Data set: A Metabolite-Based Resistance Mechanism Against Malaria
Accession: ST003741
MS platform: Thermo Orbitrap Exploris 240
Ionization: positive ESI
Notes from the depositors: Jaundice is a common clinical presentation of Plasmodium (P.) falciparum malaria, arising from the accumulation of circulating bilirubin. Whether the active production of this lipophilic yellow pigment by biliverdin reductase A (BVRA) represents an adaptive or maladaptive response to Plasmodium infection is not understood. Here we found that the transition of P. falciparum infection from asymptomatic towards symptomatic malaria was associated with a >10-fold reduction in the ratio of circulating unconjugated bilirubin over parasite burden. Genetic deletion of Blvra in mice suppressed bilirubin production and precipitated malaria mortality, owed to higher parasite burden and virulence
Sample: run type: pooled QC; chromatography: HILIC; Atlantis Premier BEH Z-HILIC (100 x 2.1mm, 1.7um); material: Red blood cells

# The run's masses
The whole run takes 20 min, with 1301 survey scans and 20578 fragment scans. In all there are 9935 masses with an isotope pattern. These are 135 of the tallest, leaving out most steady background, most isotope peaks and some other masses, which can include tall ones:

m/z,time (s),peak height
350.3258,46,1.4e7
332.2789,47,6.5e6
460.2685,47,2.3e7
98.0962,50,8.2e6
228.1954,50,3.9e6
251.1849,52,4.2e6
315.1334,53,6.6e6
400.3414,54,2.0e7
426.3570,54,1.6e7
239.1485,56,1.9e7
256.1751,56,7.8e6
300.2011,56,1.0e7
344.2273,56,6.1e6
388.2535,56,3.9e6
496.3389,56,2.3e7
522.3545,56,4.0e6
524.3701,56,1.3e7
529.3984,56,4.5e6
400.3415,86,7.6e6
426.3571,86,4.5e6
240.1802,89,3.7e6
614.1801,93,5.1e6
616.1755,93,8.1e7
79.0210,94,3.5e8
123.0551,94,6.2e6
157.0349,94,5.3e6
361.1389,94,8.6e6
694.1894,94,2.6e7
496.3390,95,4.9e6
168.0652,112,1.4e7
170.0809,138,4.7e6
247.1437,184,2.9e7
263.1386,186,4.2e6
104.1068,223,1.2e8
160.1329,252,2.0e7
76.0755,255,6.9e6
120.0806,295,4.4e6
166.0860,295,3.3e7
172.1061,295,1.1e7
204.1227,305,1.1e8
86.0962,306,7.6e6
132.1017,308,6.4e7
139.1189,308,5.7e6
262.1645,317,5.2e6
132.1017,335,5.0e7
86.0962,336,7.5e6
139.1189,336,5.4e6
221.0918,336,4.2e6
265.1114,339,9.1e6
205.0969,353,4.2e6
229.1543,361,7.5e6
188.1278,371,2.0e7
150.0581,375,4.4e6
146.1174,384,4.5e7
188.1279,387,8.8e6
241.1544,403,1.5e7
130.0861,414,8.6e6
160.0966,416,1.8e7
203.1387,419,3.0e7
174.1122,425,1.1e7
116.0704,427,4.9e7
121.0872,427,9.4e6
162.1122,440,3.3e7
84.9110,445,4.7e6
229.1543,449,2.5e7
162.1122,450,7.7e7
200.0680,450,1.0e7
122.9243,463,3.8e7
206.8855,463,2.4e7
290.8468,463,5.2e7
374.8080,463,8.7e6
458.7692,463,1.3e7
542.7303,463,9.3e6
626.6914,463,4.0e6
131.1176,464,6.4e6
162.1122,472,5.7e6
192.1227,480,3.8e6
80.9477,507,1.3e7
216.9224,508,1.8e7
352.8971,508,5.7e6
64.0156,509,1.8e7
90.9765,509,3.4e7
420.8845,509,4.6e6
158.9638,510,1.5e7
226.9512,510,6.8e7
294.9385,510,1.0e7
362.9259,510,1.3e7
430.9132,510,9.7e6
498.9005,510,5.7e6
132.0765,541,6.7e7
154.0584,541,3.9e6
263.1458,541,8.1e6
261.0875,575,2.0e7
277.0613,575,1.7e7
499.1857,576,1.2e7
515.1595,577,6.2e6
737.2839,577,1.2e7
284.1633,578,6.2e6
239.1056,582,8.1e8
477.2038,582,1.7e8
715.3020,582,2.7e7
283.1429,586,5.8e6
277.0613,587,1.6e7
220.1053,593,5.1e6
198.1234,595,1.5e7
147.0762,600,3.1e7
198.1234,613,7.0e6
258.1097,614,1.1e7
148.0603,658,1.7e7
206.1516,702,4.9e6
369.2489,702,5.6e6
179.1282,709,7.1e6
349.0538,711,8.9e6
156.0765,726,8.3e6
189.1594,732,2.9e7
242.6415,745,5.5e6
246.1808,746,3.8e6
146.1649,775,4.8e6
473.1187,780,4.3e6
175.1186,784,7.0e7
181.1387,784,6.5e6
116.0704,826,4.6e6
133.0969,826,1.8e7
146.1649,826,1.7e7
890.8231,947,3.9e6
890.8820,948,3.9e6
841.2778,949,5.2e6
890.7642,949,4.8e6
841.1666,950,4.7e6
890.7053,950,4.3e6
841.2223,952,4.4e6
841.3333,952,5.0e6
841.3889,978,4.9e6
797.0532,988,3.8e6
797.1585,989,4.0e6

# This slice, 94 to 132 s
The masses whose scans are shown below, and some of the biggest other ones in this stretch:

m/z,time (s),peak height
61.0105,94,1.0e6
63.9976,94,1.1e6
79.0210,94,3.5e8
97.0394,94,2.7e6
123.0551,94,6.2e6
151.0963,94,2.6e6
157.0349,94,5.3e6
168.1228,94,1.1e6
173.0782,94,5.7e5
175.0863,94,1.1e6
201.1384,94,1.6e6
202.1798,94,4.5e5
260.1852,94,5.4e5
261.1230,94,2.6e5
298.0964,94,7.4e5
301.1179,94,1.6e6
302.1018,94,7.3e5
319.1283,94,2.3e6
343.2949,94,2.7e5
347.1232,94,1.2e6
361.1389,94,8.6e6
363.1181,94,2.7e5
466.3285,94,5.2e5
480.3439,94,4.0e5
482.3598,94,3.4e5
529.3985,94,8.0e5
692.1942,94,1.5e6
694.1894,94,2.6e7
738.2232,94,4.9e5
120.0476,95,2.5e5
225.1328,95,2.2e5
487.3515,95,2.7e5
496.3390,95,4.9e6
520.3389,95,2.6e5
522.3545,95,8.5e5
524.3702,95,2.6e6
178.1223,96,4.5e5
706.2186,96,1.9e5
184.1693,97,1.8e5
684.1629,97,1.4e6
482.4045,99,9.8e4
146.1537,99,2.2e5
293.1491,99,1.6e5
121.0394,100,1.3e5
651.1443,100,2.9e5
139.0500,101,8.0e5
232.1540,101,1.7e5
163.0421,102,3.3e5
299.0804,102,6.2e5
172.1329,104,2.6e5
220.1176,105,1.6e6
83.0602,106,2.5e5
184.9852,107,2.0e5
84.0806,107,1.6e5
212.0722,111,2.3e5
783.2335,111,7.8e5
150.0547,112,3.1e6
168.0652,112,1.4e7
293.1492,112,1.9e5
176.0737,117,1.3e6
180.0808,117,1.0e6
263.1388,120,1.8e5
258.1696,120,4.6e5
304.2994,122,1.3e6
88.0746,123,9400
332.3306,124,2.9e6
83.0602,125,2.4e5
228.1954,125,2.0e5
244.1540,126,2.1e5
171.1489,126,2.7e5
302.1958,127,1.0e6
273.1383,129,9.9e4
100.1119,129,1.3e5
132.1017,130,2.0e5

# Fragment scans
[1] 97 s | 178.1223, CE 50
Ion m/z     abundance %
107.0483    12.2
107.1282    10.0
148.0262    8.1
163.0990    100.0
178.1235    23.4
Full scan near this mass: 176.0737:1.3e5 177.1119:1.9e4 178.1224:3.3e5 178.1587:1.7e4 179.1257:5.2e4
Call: Ion C11H16NO+, likely [M+H]+ of C11H15NO; structure open.
Peaks:
178.1235 C11H16NO+ (precursor)
163.0990 C10H13NO+•
107.0483 C7H7O+ loss of C4H9N

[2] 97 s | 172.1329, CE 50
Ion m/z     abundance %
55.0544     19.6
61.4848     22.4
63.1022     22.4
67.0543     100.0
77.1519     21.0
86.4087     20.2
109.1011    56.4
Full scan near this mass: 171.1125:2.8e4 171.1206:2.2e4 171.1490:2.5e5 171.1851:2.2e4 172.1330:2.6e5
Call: The ion is C9H18NO2+.
Peaks:
109.1011 C8H13+ loss of CH5NO2
67.0543 C5H7+
55.0544 C4H7+

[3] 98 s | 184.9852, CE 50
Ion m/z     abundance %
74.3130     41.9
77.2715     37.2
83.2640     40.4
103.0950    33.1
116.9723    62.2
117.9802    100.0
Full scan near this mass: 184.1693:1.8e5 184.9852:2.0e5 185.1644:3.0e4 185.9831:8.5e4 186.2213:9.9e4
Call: Reads as inorganic or metal-containing ion. A better scan would help confirm this.

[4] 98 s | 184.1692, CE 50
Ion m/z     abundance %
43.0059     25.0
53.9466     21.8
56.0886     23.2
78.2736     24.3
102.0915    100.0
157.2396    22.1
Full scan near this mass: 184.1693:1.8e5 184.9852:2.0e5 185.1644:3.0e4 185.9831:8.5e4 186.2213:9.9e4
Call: Ion C11H22NO+, likely [M+H]+ of C11H21NO; structure open.
Peaks:
102.0915 C5H12NO+ loss of C6H10

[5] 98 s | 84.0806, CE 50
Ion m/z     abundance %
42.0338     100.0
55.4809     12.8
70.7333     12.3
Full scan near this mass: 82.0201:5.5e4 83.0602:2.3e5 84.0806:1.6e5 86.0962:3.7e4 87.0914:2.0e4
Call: The ion is C5H10N+. A better scan would help confirm this.
Peaks:
42.0338 C2H4N+ loss of C3H6

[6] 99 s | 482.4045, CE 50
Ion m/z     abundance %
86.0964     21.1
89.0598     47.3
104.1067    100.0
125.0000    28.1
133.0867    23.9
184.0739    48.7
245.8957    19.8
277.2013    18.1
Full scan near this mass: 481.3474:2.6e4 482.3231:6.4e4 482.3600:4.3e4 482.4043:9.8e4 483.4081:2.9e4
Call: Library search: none. Formula: undetermined. Fragments with one fitting formula: 104.1067 C5H14NO+, 89.0598 C4H9O2+, 86.0964 C5H12N+. Possible markers: 104.1067 (choline), 89.0598 (polyethylene glycol unit). The spectrum may be mixed.

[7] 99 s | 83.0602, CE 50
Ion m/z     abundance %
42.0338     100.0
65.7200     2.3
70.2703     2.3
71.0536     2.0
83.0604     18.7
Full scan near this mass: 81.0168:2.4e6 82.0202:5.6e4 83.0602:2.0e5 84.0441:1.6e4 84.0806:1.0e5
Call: The ion is C4H7N2+.
Peaks:
83.0604 C4H7N2+ (precursor)
42.0338 C2H4N+ loss of C2H3N

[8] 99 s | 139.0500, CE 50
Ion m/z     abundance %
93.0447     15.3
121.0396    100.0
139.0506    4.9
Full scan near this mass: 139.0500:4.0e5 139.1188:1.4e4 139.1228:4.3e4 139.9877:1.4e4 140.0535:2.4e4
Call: Ion C6H7N2O2+, likely [M+H]+ of C6H6N2O2; structure open.
Chance of each structure for C6H6N2O2 [M+H]+:
Nicoxamat, O=C(NO)c1cccnc1, p=0.35
Urocanic acid, O=C(O)C=Cc1cnc[nH]1, p=0.11
none of these, p=0.54
Peaks:
139.0506 C6H7N2O2+ (precursor)
121.0396 C6H5N2O+ loss of H2O
93.0447 C5H5N2+ loss of CH2O2

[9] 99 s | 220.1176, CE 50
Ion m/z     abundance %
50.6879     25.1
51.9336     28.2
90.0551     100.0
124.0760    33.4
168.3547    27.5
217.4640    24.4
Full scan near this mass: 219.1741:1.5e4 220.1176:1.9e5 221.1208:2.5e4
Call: [M+H]+ of C9H17NO5; best candidate, uncertain: pantothenic acid, CC(C)(CO)C(O)C(=O)NCCC(=O)O.
Chance of each structure for C9H17NO5 [M+H]+:
pantothenic acid, CC(C)(CO)C(O)C(=O)NCCC(=O)O, p=0.51
COC(=O)CNC(=O)C(O)C(C)(C)CO, p=0.04
none of these, p=0.45
Peaks:
124.0760 C7H10NO+
90.0551 C3H8NO2+

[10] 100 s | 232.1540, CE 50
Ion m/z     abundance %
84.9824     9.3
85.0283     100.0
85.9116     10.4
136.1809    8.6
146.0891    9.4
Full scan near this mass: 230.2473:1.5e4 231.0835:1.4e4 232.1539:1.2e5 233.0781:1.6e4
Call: The ion is C11H22NO4+.
Peaks:
85.0283 C4H5O2+

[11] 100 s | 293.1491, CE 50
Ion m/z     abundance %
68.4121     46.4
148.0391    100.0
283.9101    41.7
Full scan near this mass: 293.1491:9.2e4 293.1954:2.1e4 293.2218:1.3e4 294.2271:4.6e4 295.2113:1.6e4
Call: Best ion formula, uncertain: C15H21N2O4+. A better scan would help confirm this.
Peaks:
148.0391 C8H6NO2+

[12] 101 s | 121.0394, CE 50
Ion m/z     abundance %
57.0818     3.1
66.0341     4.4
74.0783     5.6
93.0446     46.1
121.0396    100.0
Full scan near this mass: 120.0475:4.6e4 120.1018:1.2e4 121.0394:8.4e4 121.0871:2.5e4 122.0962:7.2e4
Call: Comes out with scan 8, and together they fit one molecule, C6H6N2O2, as [M+H]+ there and [M+H-H2O]+ here. That would make the ion C6H5N2O+.
Peaks:
121.0396 C6H5N2O+ (precursor)
93.0446 C5H5N2+ loss of CO
66.0341 C4H4N+ loss of C2HNO

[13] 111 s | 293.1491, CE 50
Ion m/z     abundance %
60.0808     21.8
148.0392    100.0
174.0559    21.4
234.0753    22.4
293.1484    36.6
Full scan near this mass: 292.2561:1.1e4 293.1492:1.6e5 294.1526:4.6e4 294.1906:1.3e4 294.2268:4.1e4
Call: The ion is C15H21N2O4+.
Peaks:
293.1484 C15H21N2O4+ (precursor)
234.0753 C12H12NO4+ loss of C3H9N
148.0392 C8H6NO2+
60.0808 C3H10N+

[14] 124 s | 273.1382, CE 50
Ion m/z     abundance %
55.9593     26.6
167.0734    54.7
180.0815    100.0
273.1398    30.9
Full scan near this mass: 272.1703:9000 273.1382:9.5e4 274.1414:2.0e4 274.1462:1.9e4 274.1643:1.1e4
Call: The ion is C19H17N2+.
Chance of each structure for C19H16N2 [M+H]+:
N,N'-diphenylbenzenecarboximidamide, c1ccc(N=C(Nc2ccccc2)c2ccccc2)cc1, p=0.28
N-(benzhydrylideneamino)aniline, c1ccc(NN=C(c2ccccc2)c2ccccc2)cc1, p=0.05
1,3-diphenyl-2H-benzimidazole, c1ccc(N2CN(c3ccccc3)c3ccccc32)cc1, p=0.04
none of these, p=0.63
Peaks:
273.1398 C19H17N2+ (precursor)
180.0815 C13H10N+ loss of C6H7N
167.0734 C12H9N+•

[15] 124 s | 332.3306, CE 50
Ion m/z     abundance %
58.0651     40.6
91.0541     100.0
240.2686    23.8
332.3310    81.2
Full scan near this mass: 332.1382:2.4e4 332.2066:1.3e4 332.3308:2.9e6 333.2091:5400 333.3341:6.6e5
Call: Benzyl-dimethyl-tetradecylammonium, CCCCCCCCCCCCCC[N+](C)(C)Cc1ccccc1 or a close isomer (C23H42N, [M]+).
Peaks:
332.3310 C23H42N+ (precursor)
240.2686 C16H34N+ loss of C7H8
91.0541 C7H7+
58.0651 C3H8N+

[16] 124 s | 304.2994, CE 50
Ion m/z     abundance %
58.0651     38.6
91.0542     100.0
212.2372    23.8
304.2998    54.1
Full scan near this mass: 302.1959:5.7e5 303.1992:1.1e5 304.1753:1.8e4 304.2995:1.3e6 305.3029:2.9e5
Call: Benzododecinium, CCCCCCCCCCCC[N+](C)(C)Cc1ccccc1 or a close isomer (C21H38N, [M]+).
Peaks:
304.2998 C21H38N+ (precursor)
212.2372 C14H30N+ loss of C7H8
91.0542 C7H7+
58.0651 C3H8N+

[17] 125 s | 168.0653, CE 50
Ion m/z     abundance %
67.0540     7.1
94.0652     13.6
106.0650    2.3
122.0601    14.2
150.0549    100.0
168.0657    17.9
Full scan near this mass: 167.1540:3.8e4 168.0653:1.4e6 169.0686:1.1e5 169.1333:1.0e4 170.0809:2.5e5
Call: Ion C8H10NO3+, likely [M+H]+ of C8H9NO3; structure open. Likely class: Pyridines and derivatives.
Chance of each structure for C8H9NO3 [M+H]+:
Pyridoxal, Cc1ncc(CO)c(C=O)c1O, p=0.15
none of these, p=0.85
Peaks:
168.0657 C8H10NO3+ (precursor)
150.0549 C8H8NO2+ loss of H2O
122.0601 C7H8NO+ loss of CH2O2
94.0652 C6H8N+ loss of C2H2O3
67.0540 C5H7+

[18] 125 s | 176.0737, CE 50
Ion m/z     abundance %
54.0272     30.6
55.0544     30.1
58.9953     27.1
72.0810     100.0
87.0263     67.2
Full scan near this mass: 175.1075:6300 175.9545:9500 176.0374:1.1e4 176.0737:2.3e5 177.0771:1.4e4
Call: Ion C7H14NO2S+, likely [M+H]+ of C7H13NO2S; structure open.
Chance of each structure for C7H13NO2S [M+H]+:
5,6-dimethylthiomorpholine-3-carboxylic acid, CC1NC(C(=O)O)CSC1C, p=0.12
2,5,5-trimethylthiazolidine-4-carboxylic acid, CC1NC(C(=O)O)C(C)(C)S1, p=0.09
2-propyl-1,3-thiazolidine-4-carboxylic acid, CCCC1NC(C(=O)O)CS1, p=0.05
2-propan-2-yl-1,3-thiazolidine-4-carboxylic acid, CC(C)C1NC(C(=O)O)CS1, p=0.03
none of these, p=0.71
Peaks:
87.0263 C4H7S+ loss of C3H7NO2
72.0810 C4H10N+
58.9953 C2H3S+
55.0544 C4H7+

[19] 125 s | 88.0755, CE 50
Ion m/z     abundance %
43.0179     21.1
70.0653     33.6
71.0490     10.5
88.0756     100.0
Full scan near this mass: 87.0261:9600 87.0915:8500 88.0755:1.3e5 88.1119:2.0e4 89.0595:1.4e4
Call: Ion C4H10NO+, likely [M+H]+ of C4H9NO; structure open.
Chance of each structure for C4H9NO [M+H]+:
3-aminobutan-2-one, CC(=O)C(C)N, p=0.12
4-iminobutan-2-ol, CC(O)CC=N, p=0.03
none of these, p=0.85
Peaks:
88.0756 C4H10NO+ (precursor)
71.0490 C4H7O+ loss of NH3
70.0653 C4H8N+ loss of H2O
43.0179 C2H3O+ loss of C2H7N

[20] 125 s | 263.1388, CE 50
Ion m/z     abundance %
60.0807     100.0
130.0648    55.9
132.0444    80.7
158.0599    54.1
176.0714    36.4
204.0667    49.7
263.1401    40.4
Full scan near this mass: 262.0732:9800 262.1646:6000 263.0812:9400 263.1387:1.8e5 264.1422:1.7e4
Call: The ion is C14H19N2O3+.
Peaks:
263.1401 C14H19N2O3+ (precursor)
176.0714 C10H10NO2+ loss of C4H9NO
158.0599 C10H8NO+
132.0444 C8H6NO+
130.0648 C9H8N+
60.0807 C3H10N+

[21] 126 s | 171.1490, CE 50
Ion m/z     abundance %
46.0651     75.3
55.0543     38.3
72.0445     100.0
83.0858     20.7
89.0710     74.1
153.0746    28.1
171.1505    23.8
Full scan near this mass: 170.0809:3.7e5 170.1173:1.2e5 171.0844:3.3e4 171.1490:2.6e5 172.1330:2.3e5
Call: 3-Cyclohexyl-1,1-dimethylurea, CN(C)C(=O)NC1CCCCC1; C9H18N2O, [M+H]+. No standard was run. Likely class: Organic carbonic acids and derivatives.
Chance of each structure for C9H18N2O [M+H]+:
3-Cyclohexyl-1,1-dimethylurea, CN(C)C(=O)NC1CCCCC1, p=0.92
none of these, p=0.08
Peaks:
171.1505 C9H19N2O+ (precursor)
89.0710 C3H9N2O+ loss of C6H10
83.0858 C6H11+ from *C1CCCCC1
72.0445 C3H6NO+ loss of C6H13N
55.0543 C4H7+
46.0651 C2H8N+

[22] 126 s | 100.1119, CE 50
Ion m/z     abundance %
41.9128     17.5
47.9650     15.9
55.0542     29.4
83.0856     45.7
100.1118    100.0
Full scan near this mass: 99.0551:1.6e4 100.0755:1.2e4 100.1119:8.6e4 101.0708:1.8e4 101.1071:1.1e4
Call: The ion is C6H14N+.
Peaks:
100.1118 C6H14N+ (precursor)
83.0856 C6H11+ loss of NH3
55.0542 C4H7+ loss of C2H7N

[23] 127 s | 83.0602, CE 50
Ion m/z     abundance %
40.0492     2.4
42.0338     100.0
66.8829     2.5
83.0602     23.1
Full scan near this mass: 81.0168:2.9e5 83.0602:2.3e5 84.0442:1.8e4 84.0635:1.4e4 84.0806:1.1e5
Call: The ion is C4H7N2+.
Peaks:
83.0602 C4H7N2+ (precursor)
42.0338 C2H4N+ loss of C2H3N

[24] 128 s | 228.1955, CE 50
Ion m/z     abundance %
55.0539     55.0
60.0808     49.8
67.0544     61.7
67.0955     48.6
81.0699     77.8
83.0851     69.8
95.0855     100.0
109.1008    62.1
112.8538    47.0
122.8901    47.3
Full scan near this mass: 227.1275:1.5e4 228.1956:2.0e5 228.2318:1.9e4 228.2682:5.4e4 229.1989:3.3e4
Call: The ion is C13H26NO2+.
Peaks:
109.1008 C8H13+
95.0855 C7H11+
83.0851 C6H11+
81.0699 C6H9+
67.0544 C5H7+
60.0808 C3H10N+
55.0539 C4H7+

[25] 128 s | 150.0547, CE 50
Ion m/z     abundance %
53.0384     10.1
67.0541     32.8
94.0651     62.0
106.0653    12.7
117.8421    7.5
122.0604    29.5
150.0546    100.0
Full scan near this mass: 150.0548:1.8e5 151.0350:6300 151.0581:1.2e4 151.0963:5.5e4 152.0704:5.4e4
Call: Elutes with scan 17, and together they fit one molecule, C8H9NO3, as [M+H]+ there and [M+H-H2O]+ here. That would make the ion C8H8NO2+.
Peaks:
150.0546 C8H8NO2+ (precursor)
122.0604 C7H8NO+ loss of CO
106.0653 C7H8N+ loss of CO2
94.0651 C6H8N+ loss of C2O2
67.0541 C5H7+ loss of C3HNO2
53.0384 C4H5+ loss of C4H3NO2

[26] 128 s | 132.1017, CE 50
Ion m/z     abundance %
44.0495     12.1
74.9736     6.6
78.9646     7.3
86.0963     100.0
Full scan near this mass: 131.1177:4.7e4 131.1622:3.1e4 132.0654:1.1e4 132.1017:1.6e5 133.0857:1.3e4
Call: Ion C6H14NO2+, likely [M+H]+ of C6H13NO2; structure open.
Chance of each structure for C6H13NO2 [M+H]+:
Leucine, CC(C)CC(N)C(=O)O, p=0.34
none of these, p=0.66
Peaks:
86.0963 C5H12N+ loss of CH2O2
44.0495 C2H6N+ loss of C4H8O2

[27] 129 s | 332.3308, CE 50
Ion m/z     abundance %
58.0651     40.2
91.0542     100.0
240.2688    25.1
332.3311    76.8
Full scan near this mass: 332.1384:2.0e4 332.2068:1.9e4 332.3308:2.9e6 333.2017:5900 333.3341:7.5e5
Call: Benzyl-dimethyl-tetradecylammonium, CCCCCCCCCCCCCC[N+](C)(C)Cc1ccccc1 or a close isomer (C23H42N, [M]+).
Peaks:
332.3311 C23H42N+ (precursor)
240.2688 C16H34N+ loss of C7H8
91.0542 C7H7+
58.0651 C3H8N+

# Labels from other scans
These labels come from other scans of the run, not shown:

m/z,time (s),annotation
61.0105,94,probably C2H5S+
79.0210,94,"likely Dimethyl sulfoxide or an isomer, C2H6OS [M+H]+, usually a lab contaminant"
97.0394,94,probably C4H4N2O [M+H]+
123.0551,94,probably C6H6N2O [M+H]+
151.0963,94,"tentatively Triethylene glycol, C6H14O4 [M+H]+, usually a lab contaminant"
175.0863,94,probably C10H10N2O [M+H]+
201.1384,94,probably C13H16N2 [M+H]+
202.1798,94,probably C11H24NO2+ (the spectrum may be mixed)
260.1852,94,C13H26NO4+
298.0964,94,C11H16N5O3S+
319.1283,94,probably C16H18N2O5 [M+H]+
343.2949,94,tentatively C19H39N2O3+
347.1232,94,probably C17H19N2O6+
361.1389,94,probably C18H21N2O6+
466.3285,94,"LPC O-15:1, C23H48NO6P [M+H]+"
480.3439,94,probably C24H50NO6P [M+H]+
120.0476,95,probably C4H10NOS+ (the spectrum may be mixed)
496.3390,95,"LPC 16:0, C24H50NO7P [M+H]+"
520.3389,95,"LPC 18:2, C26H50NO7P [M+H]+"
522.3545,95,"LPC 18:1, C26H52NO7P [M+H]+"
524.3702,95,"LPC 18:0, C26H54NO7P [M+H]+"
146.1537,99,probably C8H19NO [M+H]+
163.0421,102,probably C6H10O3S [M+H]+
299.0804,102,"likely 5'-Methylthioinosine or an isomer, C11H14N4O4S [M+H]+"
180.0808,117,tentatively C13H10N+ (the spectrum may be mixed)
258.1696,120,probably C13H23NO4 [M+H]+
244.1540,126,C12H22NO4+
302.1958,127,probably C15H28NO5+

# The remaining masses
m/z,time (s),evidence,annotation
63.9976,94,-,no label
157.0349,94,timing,"probably [2M+H]+ of the molecule that gives 79.0210 (likely Dimethyl sulfoxide or an isomer), usually a lab contaminant"
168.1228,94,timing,"probably [M+NH4]+ of the molecule that gives 151.0963 (tentatively Triethylene glycol), usually a lab contaminant"
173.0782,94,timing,"probably [M+Na]+ of the molecule that gives 151.0963 (tentatively Triethylene glycol), usually a lab contaminant"
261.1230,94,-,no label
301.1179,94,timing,probably [M+H-H2O]+ of the molecule that gives 319.1283 (C16H18N2O5)
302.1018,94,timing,probably [M+H-NH3]+ of the molecule that gives 319.1283 (C16H18N2O5)
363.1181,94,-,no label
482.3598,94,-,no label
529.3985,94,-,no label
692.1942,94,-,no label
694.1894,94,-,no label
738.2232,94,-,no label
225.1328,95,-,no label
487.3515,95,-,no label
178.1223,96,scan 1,probably C11H15NO [M+H]+
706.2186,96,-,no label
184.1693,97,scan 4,probably C11H21NO [M+H]+
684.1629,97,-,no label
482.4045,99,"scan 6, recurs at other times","no label (perhaps background, or a peak's tail)"
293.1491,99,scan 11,tentatively C15H21N2O4+
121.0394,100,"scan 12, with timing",probably [M+H-H2O]+ of the molecule that gives 139.0500 (C6H6N2O2)
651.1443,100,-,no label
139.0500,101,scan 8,probably C6H6N2O2 [M+H]+
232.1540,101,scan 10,C11H22NO4+
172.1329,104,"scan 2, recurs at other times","C9H18NO2+ (perhaps background, or a peak's tail)"
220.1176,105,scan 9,"tentatively pantothenic acid, C9H17NO5 [M+H]+"
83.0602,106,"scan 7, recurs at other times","C4H7N2+ (perhaps background, or a peak's tail)"
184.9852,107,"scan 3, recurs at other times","probably an inorganic or metal-containing ion (perhaps background, or a peak's tail)"
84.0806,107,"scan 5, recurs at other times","probably C5H10N+ (perhaps background, or a peak's tail)"
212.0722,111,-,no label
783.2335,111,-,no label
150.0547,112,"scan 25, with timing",probably [M+H-H2O]+ of the molecule that gives 168.0652 (C8H9NO3)
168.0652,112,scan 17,probably C8H9NO3 [M+H]+
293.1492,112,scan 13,C15H21N2O4+
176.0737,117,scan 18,probably C7H13NO2S [M+H]+
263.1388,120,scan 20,C14H19N2O3+
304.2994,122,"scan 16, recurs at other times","Benzododecinium or an isomer, C21H38N [M]+, usually a lab contaminant (perhaps background, or a peak's tail)"
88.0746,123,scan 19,probably C4H9NO [M+H]+
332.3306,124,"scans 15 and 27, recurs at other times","Benzyl-dimethyl-tetradecylammonium or an isomer, C23H42N [M]+, usually a lab contaminant (perhaps background, or a peak's tail)"
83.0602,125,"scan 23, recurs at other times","C4H7N2+ (perhaps background, or a peak's tail)"
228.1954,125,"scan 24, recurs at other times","C13H26NO2+ (perhaps background, or a peak's tail)"
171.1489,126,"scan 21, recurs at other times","3-Cyclohexyl-1,1-dimethylurea, C9H18N2O [M+H]+ (perhaps background, or a peak's tail)"
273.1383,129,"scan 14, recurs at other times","C19H17N2+ (perhaps background, or a peak's tail)"
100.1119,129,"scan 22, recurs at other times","C6H14N+ (perhaps background, or a peak's tail)"
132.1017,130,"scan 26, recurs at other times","probably C6H13NO2 [M+H]+ (perhaps background, or a peak's tail)"

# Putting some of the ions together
- At 94 s, 2 masses probably come from one molecule, likely Dimethyl sulfoxide or an isomer (C2H6OS), usually a lab contaminant: 79.0210 [M+H]+ and 157.0349 [2M+H]+.
- At 94 s, 3 masses probably come from one molecule, tentatively Triethylene glycol (C6H14O4), usually a lab contaminant: 151.0963 [M+H]+, 173.0782 [M+Na]+ and 168.1228 [M+NH4]+.
- At 94 s, 3 masses probably come from one molecule, C16H18N2O5: 319.1283 [M+H]+, 301.1179 [M+H-H2O]+ and 302.1018 [M+H-NH3]+.
- At 101 s, 2 masses probably come from one molecule, C6H6N2O2: 139.0500 [M+H]+ and 121.0394 [M+H-H2O]+.
- At 112 s, 2 masses probably come from one molecule, C8H9NO3: 168.0652 [M+H]+ and 150.0547 [M+H-H2O]+.